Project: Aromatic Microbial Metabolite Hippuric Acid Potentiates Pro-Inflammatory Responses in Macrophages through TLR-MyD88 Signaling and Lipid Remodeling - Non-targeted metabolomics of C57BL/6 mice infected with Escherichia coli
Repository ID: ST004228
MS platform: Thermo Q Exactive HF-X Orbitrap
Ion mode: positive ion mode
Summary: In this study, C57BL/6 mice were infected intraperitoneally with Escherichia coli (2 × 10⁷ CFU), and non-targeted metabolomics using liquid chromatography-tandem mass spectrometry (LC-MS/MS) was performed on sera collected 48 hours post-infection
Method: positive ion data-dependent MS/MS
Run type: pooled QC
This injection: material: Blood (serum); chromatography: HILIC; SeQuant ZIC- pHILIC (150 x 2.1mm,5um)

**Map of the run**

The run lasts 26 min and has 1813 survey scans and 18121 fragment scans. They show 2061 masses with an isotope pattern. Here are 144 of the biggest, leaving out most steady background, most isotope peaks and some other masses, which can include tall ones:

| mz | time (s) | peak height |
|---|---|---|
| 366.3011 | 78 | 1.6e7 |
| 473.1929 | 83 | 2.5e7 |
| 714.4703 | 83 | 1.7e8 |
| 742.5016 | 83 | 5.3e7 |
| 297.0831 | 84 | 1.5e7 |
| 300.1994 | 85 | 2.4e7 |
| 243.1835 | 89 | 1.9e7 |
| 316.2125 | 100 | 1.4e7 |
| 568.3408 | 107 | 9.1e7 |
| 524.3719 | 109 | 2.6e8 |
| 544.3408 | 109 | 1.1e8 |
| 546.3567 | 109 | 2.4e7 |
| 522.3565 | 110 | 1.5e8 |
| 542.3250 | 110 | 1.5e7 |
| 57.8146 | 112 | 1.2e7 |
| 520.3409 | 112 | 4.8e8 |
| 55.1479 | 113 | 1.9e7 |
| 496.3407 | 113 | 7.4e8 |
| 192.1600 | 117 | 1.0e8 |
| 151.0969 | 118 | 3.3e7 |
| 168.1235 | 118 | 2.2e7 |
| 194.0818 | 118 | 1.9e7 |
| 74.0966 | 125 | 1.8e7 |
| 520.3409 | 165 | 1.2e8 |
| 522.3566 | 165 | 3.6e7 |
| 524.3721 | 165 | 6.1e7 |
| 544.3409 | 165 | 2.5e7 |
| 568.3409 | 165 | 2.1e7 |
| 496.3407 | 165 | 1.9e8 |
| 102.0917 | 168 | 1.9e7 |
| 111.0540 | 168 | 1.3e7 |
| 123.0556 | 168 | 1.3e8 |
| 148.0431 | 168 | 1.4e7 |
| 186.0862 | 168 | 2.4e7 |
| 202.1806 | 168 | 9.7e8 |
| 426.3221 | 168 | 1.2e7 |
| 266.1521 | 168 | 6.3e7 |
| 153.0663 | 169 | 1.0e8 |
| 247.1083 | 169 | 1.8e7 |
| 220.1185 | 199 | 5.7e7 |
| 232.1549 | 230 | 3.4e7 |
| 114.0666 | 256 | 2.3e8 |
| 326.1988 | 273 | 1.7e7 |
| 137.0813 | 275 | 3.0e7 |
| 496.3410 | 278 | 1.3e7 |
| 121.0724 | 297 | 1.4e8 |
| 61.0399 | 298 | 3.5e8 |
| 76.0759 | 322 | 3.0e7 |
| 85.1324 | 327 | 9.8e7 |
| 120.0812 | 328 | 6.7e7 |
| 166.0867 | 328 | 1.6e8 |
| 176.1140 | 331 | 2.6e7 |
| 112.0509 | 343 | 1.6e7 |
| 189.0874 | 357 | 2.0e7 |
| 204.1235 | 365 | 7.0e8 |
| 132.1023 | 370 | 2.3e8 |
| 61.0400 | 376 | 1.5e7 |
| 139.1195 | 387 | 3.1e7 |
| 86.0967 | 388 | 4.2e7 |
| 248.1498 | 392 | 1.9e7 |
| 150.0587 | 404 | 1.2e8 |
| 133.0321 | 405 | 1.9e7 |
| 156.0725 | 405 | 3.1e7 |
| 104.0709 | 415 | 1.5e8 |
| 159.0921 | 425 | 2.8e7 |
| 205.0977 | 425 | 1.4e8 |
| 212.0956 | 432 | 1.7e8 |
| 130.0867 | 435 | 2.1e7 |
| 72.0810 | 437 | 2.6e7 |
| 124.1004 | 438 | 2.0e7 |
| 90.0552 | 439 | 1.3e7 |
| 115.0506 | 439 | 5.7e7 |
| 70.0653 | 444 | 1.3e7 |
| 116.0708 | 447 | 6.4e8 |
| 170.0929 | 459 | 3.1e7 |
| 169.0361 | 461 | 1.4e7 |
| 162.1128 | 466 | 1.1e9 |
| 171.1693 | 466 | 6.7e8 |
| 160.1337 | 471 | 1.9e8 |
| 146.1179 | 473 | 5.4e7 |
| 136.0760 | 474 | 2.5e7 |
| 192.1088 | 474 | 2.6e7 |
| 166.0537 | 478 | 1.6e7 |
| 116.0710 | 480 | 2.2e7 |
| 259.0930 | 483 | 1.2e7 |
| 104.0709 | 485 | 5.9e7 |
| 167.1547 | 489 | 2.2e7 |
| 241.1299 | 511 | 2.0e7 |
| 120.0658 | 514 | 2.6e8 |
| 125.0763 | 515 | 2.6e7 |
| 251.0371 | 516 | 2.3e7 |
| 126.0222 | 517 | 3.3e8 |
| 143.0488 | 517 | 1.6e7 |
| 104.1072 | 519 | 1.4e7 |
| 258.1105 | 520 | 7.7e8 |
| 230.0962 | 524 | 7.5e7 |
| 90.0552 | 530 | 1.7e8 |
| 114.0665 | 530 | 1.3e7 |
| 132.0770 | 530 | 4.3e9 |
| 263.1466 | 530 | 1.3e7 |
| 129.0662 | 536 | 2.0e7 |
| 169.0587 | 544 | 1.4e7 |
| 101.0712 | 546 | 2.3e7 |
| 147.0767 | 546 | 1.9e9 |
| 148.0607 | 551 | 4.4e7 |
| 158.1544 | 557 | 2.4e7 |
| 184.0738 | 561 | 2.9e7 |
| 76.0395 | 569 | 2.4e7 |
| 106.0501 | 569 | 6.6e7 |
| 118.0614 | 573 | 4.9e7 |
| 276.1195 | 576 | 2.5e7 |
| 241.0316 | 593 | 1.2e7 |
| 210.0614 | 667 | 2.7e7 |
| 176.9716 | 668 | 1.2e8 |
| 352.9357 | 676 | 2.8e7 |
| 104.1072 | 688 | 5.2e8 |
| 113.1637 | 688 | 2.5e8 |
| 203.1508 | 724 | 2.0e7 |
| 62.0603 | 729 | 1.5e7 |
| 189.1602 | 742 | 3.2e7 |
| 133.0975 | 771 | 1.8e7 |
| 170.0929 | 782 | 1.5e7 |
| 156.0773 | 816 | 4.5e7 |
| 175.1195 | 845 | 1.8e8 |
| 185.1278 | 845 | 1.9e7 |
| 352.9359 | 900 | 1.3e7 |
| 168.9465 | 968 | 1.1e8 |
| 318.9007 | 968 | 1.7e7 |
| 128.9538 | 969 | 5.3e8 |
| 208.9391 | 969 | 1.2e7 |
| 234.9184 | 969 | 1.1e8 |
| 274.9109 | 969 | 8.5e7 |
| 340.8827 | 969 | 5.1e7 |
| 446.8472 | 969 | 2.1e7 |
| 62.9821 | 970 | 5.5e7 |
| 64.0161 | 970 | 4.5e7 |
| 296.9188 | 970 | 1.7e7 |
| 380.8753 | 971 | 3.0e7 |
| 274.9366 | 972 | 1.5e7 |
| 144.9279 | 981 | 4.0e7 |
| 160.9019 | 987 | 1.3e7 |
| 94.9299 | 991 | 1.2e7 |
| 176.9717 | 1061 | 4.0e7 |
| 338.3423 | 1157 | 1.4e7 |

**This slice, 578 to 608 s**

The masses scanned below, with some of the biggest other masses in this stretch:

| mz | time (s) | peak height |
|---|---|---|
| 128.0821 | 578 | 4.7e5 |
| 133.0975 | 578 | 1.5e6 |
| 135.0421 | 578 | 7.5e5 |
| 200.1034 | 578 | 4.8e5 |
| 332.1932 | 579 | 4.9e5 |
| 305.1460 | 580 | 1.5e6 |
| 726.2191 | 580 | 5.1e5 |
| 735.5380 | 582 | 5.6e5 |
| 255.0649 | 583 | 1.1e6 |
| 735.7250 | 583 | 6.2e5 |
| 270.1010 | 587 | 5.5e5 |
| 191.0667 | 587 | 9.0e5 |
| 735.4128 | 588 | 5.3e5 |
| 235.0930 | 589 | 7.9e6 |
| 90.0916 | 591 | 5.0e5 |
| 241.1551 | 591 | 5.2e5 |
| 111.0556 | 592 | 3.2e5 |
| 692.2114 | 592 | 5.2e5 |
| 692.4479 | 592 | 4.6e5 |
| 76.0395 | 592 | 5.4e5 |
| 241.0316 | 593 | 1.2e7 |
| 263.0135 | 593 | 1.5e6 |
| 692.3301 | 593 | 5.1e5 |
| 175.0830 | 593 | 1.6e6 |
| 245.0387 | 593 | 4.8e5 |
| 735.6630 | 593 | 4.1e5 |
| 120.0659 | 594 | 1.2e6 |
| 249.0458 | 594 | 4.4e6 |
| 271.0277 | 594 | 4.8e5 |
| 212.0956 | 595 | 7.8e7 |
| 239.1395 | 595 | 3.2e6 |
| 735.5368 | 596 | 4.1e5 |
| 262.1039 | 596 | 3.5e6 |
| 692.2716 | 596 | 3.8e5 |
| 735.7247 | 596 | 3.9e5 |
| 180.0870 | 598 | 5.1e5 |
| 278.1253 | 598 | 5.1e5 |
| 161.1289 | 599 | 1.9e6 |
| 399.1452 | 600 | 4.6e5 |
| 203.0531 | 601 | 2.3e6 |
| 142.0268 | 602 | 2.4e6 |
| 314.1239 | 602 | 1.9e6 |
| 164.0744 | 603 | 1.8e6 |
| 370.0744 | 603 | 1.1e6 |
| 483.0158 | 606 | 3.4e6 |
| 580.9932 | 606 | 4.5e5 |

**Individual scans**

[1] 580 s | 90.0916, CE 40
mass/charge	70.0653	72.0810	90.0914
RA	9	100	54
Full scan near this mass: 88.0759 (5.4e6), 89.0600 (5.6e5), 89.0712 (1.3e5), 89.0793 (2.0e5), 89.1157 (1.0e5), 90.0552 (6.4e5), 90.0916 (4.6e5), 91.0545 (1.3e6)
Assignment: [M+H]+ of C4H11NO; a weak lead is Dimethylethanolamine, CN(C)CCO or something close to it. Confidence 0.51. The spectrum may be mixed.
Chance of each structure for C4H11NO [M+H]+:
  Dimethylethanolamine, CN(C)CCO (0.48)
  not listed (0.52)
Assigned peaks:
  72.0810 C4H10N+
  90.0914 C4H12NO+ (precursor)

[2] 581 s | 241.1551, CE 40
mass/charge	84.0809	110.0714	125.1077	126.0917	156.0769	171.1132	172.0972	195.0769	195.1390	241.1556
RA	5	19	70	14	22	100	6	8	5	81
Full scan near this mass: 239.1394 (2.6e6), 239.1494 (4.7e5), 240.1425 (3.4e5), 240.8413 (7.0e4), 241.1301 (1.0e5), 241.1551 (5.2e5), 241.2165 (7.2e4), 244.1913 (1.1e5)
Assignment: Composition C12H21N2O3+; not identified further. Confidence 0.91.
Assigned peaks:
  84.0809 C5H10N+
  125.1077 C7H13N2+
  126.0917 C7H12NO+
  171.1132 C8H15N2O2+
  172.0972 C8H14NO3+
  241.1556 C12H21N2O3+ (precursor)

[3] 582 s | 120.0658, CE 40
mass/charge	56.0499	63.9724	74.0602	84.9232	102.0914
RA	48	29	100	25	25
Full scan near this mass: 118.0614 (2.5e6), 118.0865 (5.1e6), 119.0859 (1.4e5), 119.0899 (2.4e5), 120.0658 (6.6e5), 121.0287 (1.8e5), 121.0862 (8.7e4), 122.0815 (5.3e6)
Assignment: Likely formula C4H9NO3 ([M+H]+, ion C4H10NO3+). Confidence 0.86.
Chance of each structure for C4H9NO3 [M+H]+:
  Homoserine, NC(CCO)C(=O)O (0.30)
  threonine, CC(O)C(N)C(=O)O (0.05)
  not listed (0.65)
Assigned peaks:
  56.0499 C3H6N+
  74.0602 C3H8NO+

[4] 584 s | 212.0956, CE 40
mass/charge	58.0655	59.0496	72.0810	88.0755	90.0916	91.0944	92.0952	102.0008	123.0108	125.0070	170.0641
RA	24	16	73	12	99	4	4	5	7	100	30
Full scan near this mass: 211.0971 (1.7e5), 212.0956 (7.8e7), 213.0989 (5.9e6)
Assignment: Likely formula C7H17NO4S ([M+H]+, ion C7H18NO4S+). Confidence 0.74. Likely class: Organic sulfonic acids and derivatives.
Chance of each structure for C7H17NO4S [M+H]+:
  C[N+](C)(CCO)CCCS(=O)(=O)[O-] (0.36)
  CCN(CCO)CCCS(=O)(=O)O (in silico) (0.04)
  not listed (0.60)
Assigned peaks:
  58.0655 C3H8N+
  59.0496 C3H7O+
  72.0810 C4H10N+
  88.0755 C4H10NO+
  90.0916 C4H12NO+
  102.0008 C3H4NOS+
  123.0108 C3H7O3S+

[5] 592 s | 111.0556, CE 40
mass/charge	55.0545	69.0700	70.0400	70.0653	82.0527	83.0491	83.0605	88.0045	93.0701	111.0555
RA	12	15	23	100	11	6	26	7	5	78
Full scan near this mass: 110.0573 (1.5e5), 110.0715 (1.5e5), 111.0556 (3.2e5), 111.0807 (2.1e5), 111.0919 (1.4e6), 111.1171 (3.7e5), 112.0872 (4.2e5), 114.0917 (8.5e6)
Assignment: Likely formula C5H6N2O ([M+H]+, ion C5H7N2O+). The spectrum may be mixed.

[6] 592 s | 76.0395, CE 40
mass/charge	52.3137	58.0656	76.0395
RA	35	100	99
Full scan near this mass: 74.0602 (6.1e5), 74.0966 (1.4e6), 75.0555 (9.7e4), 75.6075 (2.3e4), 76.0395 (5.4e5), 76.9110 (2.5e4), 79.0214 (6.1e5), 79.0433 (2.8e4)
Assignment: Composition C2H6NO2+; not identified further. This scan alone may not settle the call. Much of the strong signal is not assigned to this ion.

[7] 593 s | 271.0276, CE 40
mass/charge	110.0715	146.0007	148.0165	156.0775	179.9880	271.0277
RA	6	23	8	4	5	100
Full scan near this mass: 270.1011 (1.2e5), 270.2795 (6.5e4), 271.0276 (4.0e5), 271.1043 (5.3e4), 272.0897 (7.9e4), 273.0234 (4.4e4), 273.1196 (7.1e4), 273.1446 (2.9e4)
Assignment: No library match. No formula scored well.

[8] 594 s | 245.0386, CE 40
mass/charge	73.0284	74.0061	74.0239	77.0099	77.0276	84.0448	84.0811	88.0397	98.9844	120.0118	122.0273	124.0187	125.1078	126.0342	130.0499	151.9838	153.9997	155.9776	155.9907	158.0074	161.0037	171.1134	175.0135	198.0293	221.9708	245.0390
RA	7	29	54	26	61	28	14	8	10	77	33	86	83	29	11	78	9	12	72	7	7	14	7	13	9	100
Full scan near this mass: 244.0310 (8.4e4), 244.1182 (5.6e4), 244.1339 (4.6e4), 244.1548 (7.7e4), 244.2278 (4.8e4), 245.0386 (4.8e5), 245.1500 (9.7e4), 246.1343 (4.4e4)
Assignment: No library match. No formula scored well. By mass alone: 130.0499 C5H8NO3+, 88.0397 C3H6NO2+, 74.0239 C2H4NO2+, 73.0284 C3H5O2+.

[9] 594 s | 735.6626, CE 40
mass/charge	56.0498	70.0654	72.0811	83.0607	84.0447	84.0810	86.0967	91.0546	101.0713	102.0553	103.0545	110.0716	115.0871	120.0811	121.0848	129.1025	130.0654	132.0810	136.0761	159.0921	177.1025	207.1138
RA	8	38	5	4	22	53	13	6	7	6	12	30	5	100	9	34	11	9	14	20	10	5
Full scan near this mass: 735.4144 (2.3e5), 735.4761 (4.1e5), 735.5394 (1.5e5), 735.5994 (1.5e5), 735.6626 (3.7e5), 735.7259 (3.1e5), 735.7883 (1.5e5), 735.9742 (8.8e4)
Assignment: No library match. No formula scored well. By mass alone: 159.0921 C10H11N2+, 136.0761 C8H10NO+, 132.0810 C9H10N+, 130.0654 C9H8N+, 129.1025 C6H13N2O+, 120.0811 C8H10N+, 110.0716 C5H8N3+, 103.0545 C8H7+, 102.0553 C4H8NO2+, 101.0713 C4H9N2O+, 91.0546 C7H7+, 86.0967 C5H12N+, 84.0810 C5H10N+, 84.0447 C4H6NO+, 72.0811 C4H10N+, 70.0654 C4H8N+, 56.0498 C3H6N+. Possible markers: 159.0921 (tryptophan immonium), 120.0811 (phenylalanine immonium), 110.0716 (histidine immonium). The spectrum may be mixed.

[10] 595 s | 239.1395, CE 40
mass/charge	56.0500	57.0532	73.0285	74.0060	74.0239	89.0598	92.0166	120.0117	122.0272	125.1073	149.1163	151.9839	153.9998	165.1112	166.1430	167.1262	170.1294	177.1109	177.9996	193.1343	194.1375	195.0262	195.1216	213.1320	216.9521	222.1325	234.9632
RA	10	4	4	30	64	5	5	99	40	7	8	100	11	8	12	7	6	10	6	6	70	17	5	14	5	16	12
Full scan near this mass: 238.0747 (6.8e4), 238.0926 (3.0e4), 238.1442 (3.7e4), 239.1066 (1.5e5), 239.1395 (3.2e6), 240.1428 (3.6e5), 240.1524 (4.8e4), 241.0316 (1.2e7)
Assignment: Best ion formula, uncertain: C12H19N2O3+. The call may need more than this one scan. Much of the strong signal is not assigned to this ion.

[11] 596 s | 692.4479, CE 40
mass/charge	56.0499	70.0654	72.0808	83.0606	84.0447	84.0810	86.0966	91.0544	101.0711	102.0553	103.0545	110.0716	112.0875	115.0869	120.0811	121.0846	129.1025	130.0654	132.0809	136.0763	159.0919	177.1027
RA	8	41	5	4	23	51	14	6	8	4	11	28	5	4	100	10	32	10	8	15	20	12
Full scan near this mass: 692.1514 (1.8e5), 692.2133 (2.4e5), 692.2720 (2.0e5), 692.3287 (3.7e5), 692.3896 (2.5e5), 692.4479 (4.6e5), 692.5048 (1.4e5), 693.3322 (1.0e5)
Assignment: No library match. Candidate ion formulas, none certain: C37H62N3O9+ 0.09. By mass alone: 159.0919 C10H11N2+, 136.0763 C8H10NO+, 132.0809 C9H10N+, 130.0654 C9H8N+, 129.1025 C6H13N2O+, 120.0811 C8H10N+, 112.0875 C5H10N3+, 110.0716 C5H8N3+, 103.0545 C8H7+, 101.0711 C4H9N2O+, 91.0544 C7H7+, 86.0966 C5H12N+, 84.0810 C5H10N+, 84.0447 C4H6NO+, 70.0654 C4H8N+, 56.0499 C3H6N+. Possible markers: 159.0919 (tryptophan immonium), 120.0811 (phenylalanine immonium), 110.0716 (histidine immonium). The spectrum may be mixed.

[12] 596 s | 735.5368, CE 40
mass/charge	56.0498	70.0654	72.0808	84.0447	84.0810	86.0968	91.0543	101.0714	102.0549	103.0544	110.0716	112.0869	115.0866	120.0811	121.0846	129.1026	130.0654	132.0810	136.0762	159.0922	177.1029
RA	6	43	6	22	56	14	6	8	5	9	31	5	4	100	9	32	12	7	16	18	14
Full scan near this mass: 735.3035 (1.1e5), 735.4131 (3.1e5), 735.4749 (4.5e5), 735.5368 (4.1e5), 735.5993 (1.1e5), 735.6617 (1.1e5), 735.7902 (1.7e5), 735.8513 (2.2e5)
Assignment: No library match. No formula scored well. By mass alone: 159.0922 C10H11N2+, 136.0762 C8H10NO+, 132.0810 C9H10N+, 130.0654 C9H8N+, 129.1026 C6H13N2O+, 120.0811 C8H10N+, 110.0716 C5H8N3+, 103.0544 C8H7+, 101.0714 C4H9N2O+, 91.0543 C7H7+, 86.0968 C5H12N+, 84.0810 C5H10N+, 84.0447 C4H6NO+, 72.0808 C4H10N+, 70.0654 C4H8N+, 56.0498 C3H6N+. Possible markers: 159.0922 (tryptophan immonium), 136.0762 (tyrosine immonium), 120.0811 (phenylalanine immonium). The spectrum may be mixed.

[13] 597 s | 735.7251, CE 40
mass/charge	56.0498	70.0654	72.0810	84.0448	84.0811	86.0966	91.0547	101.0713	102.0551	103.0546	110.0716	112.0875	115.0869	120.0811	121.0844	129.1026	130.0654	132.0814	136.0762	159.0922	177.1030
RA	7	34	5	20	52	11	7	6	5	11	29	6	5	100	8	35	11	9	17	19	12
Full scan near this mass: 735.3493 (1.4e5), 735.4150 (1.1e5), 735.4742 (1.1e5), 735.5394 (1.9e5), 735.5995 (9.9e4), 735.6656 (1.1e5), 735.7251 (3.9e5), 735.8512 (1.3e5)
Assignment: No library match. No formula scored well. By mass alone: 159.0922 C10H11N2+, 136.0762 C8H10NO+, 132.0814 C9H10N+, 130.0654 C9H8N+, 129.1026 C6H13N2O+, 120.0811 C8H10N+, 115.0869 C5H11N2O+, 112.0875 C5H10N3+, 110.0716 C5H8N3+, 103.0546 C8H7+, 102.0551 C4H8NO2+, 101.0713 C4H9N2O+, 91.0547 C7H7+, 86.0966 C5H12N+, 84.0811 C5H10N+, 84.0448 C4H6NO+, 72.0810 C4H10N+, 70.0654 C4H8N+, 56.0498 C3H6N+. Possible markers: 159.0922 (tryptophan immonium), 136.0762 (tyrosine immonium), 120.0811 (phenylalanine immonium). The spectrum may be mixed.

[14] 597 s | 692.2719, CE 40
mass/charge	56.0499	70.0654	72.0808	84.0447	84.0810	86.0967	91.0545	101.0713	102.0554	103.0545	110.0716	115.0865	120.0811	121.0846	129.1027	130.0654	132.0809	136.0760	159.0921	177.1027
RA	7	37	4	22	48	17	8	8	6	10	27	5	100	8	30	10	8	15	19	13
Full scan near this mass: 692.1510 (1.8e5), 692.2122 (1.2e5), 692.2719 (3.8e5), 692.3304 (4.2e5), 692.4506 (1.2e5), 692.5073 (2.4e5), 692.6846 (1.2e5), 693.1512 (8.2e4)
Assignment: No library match. Candidate ion formulas, none certain: C25H46N3O19+ 0.30. By mass alone: 159.0921 C10H11N2+, 136.0760 C8H10NO+, 132.0809 C9H10N+, 130.0654 C9H8N+, 129.1027 C6H13N2O+, 120.0811 C8H10N+, 110.0716 C5H8N3+, 103.0545 C8H7+, 102.0554 C4H8NO2+, 101.0713 C4H9N2O+, 91.0545 C7H7+, 86.0967 C5H12N+, 84.0810 C5H10N+, 84.0447 C4H6NO+, 70.0654 C4H8N+, 56.0499 C3H6N+. Possible markers: 159.0921 (tryptophan immonium), 120.0811 (phenylalanine immonium), 110.0716 (histidine immonium). The spectrum may be mixed.

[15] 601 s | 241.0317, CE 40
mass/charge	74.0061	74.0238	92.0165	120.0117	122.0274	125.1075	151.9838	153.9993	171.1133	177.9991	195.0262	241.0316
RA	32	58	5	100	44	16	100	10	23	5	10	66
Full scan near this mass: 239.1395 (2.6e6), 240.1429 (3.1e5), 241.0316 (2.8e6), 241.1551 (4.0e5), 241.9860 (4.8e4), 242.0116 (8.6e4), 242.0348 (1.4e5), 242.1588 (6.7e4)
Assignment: Neutral formula C6H12N2O4S2 ([M+H]+); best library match Cystine, SMILES C(N)(CSSCC(N)C(=O)O)C(=O)O.
Assigned peaks:
  74.0061 C2H4NS+
  74.0238 C2H4NO2+
  92.0165 C2H6NOS+
  120.0117 C3H6NO2S+
  122.0274 C3H8NO2S+
  151.9838 C3H6NO2S2+
  153.9993 C3H8NO2S2+
  177.9991 C5H8NO2S2+
  195.0262 C5H11N2O2S2+
  241.0316 C6H13N2O4S2+ (precursor)

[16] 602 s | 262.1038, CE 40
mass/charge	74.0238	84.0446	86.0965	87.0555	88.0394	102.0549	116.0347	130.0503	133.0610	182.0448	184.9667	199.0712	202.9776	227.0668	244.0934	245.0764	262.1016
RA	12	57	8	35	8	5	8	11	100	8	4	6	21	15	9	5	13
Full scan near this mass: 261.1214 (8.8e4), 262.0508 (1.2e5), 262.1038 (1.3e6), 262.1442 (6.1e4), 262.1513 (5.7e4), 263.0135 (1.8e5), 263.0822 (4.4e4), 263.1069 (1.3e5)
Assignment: [M+H]+ of C9H15N3O6; best candidate, uncertain: gamma-Glutamylasparagine, NC(=O)CC(NC(=O)CCC(N)C(=O)O)C(=O)O. Confidence 0.69.
Chance of each structure for C9H15N3O6 [M+H]+:
  gamma-Glutamylasparagine, NC(=O)CC(NC(=O)CCC(N)C(=O)O)C(=O)O (0.69)
  glu-asn, NC(=O)CC(NC(=O)C(N)CCC(=O)O)C(=O)O (0.03)
  not listed (0.28)
Assigned peaks:
  74.0238 C2H4NO2+
  84.0446 C4H6NO+
  86.0965 C5H12N+
  87.0555 C3H7N2O+
  88.0394 C3H6NO2+
  102.0549 C4H8NO2+
  116.0347 C4H6NO3+
  130.0503 C5H8NO3+
  133.0610 C4H9N2O3+
  182.0448 C8H8NO4+
  199.0712 C8H11N2O4+
  227.0668 C9H11N2O5+
  244.0934 C9H14N3O5+
  262.1016 C9H16N3O6+ (precursor)

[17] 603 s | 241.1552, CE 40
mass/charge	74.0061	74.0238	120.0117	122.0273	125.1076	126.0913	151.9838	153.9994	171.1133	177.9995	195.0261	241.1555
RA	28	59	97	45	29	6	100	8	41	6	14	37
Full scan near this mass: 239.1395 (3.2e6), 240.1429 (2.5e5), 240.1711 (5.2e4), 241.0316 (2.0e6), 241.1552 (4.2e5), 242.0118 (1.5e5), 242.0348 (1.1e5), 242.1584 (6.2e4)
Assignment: Composition C12H21N2O3+; not identified further. This ion alone may not settle the call. Much of the strong signal is not assigned to this ion. The spectrum may be mixed.

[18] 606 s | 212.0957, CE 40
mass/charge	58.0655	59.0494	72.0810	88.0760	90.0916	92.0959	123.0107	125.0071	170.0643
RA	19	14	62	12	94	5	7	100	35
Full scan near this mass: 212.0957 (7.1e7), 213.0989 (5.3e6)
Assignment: Likely formula C7H17NO4S ([M+H]+, ion C7H18NO4S+). Confidence 0.74.
Chance of each structure for C7H17NO4S [M+H]+:
  C[N+](C)(CCO)CCCS(=O)(=O)[O-] (0.36)
  CCN(CCO)CCCS(=O)(=O)O (in silico) (0.04)
  not listed (0.60)
Assigned peaks:
  58.0655 C3H8N+
  59.0494 C3H7O+
  72.0810 C4H10N+
  88.0760 C4H10NO+
  90.0916 C4H12NO+
  123.0107 C3H7O3S+

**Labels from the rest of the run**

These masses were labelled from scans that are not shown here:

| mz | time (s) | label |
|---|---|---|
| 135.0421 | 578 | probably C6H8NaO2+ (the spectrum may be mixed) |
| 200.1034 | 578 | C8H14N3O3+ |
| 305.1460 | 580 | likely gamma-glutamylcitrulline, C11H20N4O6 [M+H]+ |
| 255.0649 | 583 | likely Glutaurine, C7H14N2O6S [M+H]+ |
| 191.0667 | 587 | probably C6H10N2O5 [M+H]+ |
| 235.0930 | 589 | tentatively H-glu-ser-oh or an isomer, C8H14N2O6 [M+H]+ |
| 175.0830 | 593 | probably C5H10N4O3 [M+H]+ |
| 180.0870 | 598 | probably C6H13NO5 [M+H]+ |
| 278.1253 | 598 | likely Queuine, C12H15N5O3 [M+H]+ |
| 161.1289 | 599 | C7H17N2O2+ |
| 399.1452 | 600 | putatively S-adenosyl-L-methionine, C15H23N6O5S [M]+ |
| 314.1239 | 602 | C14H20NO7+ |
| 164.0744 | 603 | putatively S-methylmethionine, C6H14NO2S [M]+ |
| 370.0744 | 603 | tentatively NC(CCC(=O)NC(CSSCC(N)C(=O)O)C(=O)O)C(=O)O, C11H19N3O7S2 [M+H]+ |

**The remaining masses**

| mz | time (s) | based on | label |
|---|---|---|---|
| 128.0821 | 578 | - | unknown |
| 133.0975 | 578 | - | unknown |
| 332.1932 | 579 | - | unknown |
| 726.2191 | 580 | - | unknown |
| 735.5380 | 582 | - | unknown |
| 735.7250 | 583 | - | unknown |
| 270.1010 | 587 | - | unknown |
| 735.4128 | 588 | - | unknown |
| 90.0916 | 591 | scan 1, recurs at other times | tentatively Dimethylethanolamine or an isomer, C4H11NO [M+H]+ (the spectrum may be mixed) (perhaps background, or a peak's tail) |
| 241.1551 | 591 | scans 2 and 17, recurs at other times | C12H21N2O3+ (perhaps background, or a peak's tail) |
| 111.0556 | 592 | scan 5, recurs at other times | probably C5H6N2O [M+H]+ (the spectrum may be mixed) (perhaps background, or a peak's tail) |
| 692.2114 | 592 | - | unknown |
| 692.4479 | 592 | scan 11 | unknown |
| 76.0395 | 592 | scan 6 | probably C2H6NO2+ (the spectrum may be mixed) |
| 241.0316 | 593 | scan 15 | putatively Cystine, C6H12N2O4S2 [M+H]+ |
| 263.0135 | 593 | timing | probably [M+Na]+ of the molecule that gives 241.0316 (putatively Cystine) |
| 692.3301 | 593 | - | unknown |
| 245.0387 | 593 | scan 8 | unknown |
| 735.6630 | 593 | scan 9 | unknown |
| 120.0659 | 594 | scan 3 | probably C4H9NO3 [M+H]+ |
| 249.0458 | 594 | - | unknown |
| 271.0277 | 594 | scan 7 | unknown |
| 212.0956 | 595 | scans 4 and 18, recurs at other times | probably C7H17NO4S [M+H]+ (perhaps background, or a peak's tail) |
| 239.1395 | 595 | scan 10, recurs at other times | tentatively C12H19N2O3+ (the spectrum may be mixed) (perhaps background, or a peak's tail) |
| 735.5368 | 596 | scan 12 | unknown |
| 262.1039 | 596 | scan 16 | tentatively gamma-Glutamylasparagine, C9H15N3O6 [M+H]+ |
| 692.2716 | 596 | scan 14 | unknown |
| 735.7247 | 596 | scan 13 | unknown |
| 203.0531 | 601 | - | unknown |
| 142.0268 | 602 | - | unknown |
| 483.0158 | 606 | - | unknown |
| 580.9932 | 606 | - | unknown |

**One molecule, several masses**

- At 593 s, 2 masses probably come from one molecule, putatively Cystine (C6H12N2O4S2): 241.0316 [M+H]+ and 263.0135 [M+Na]+.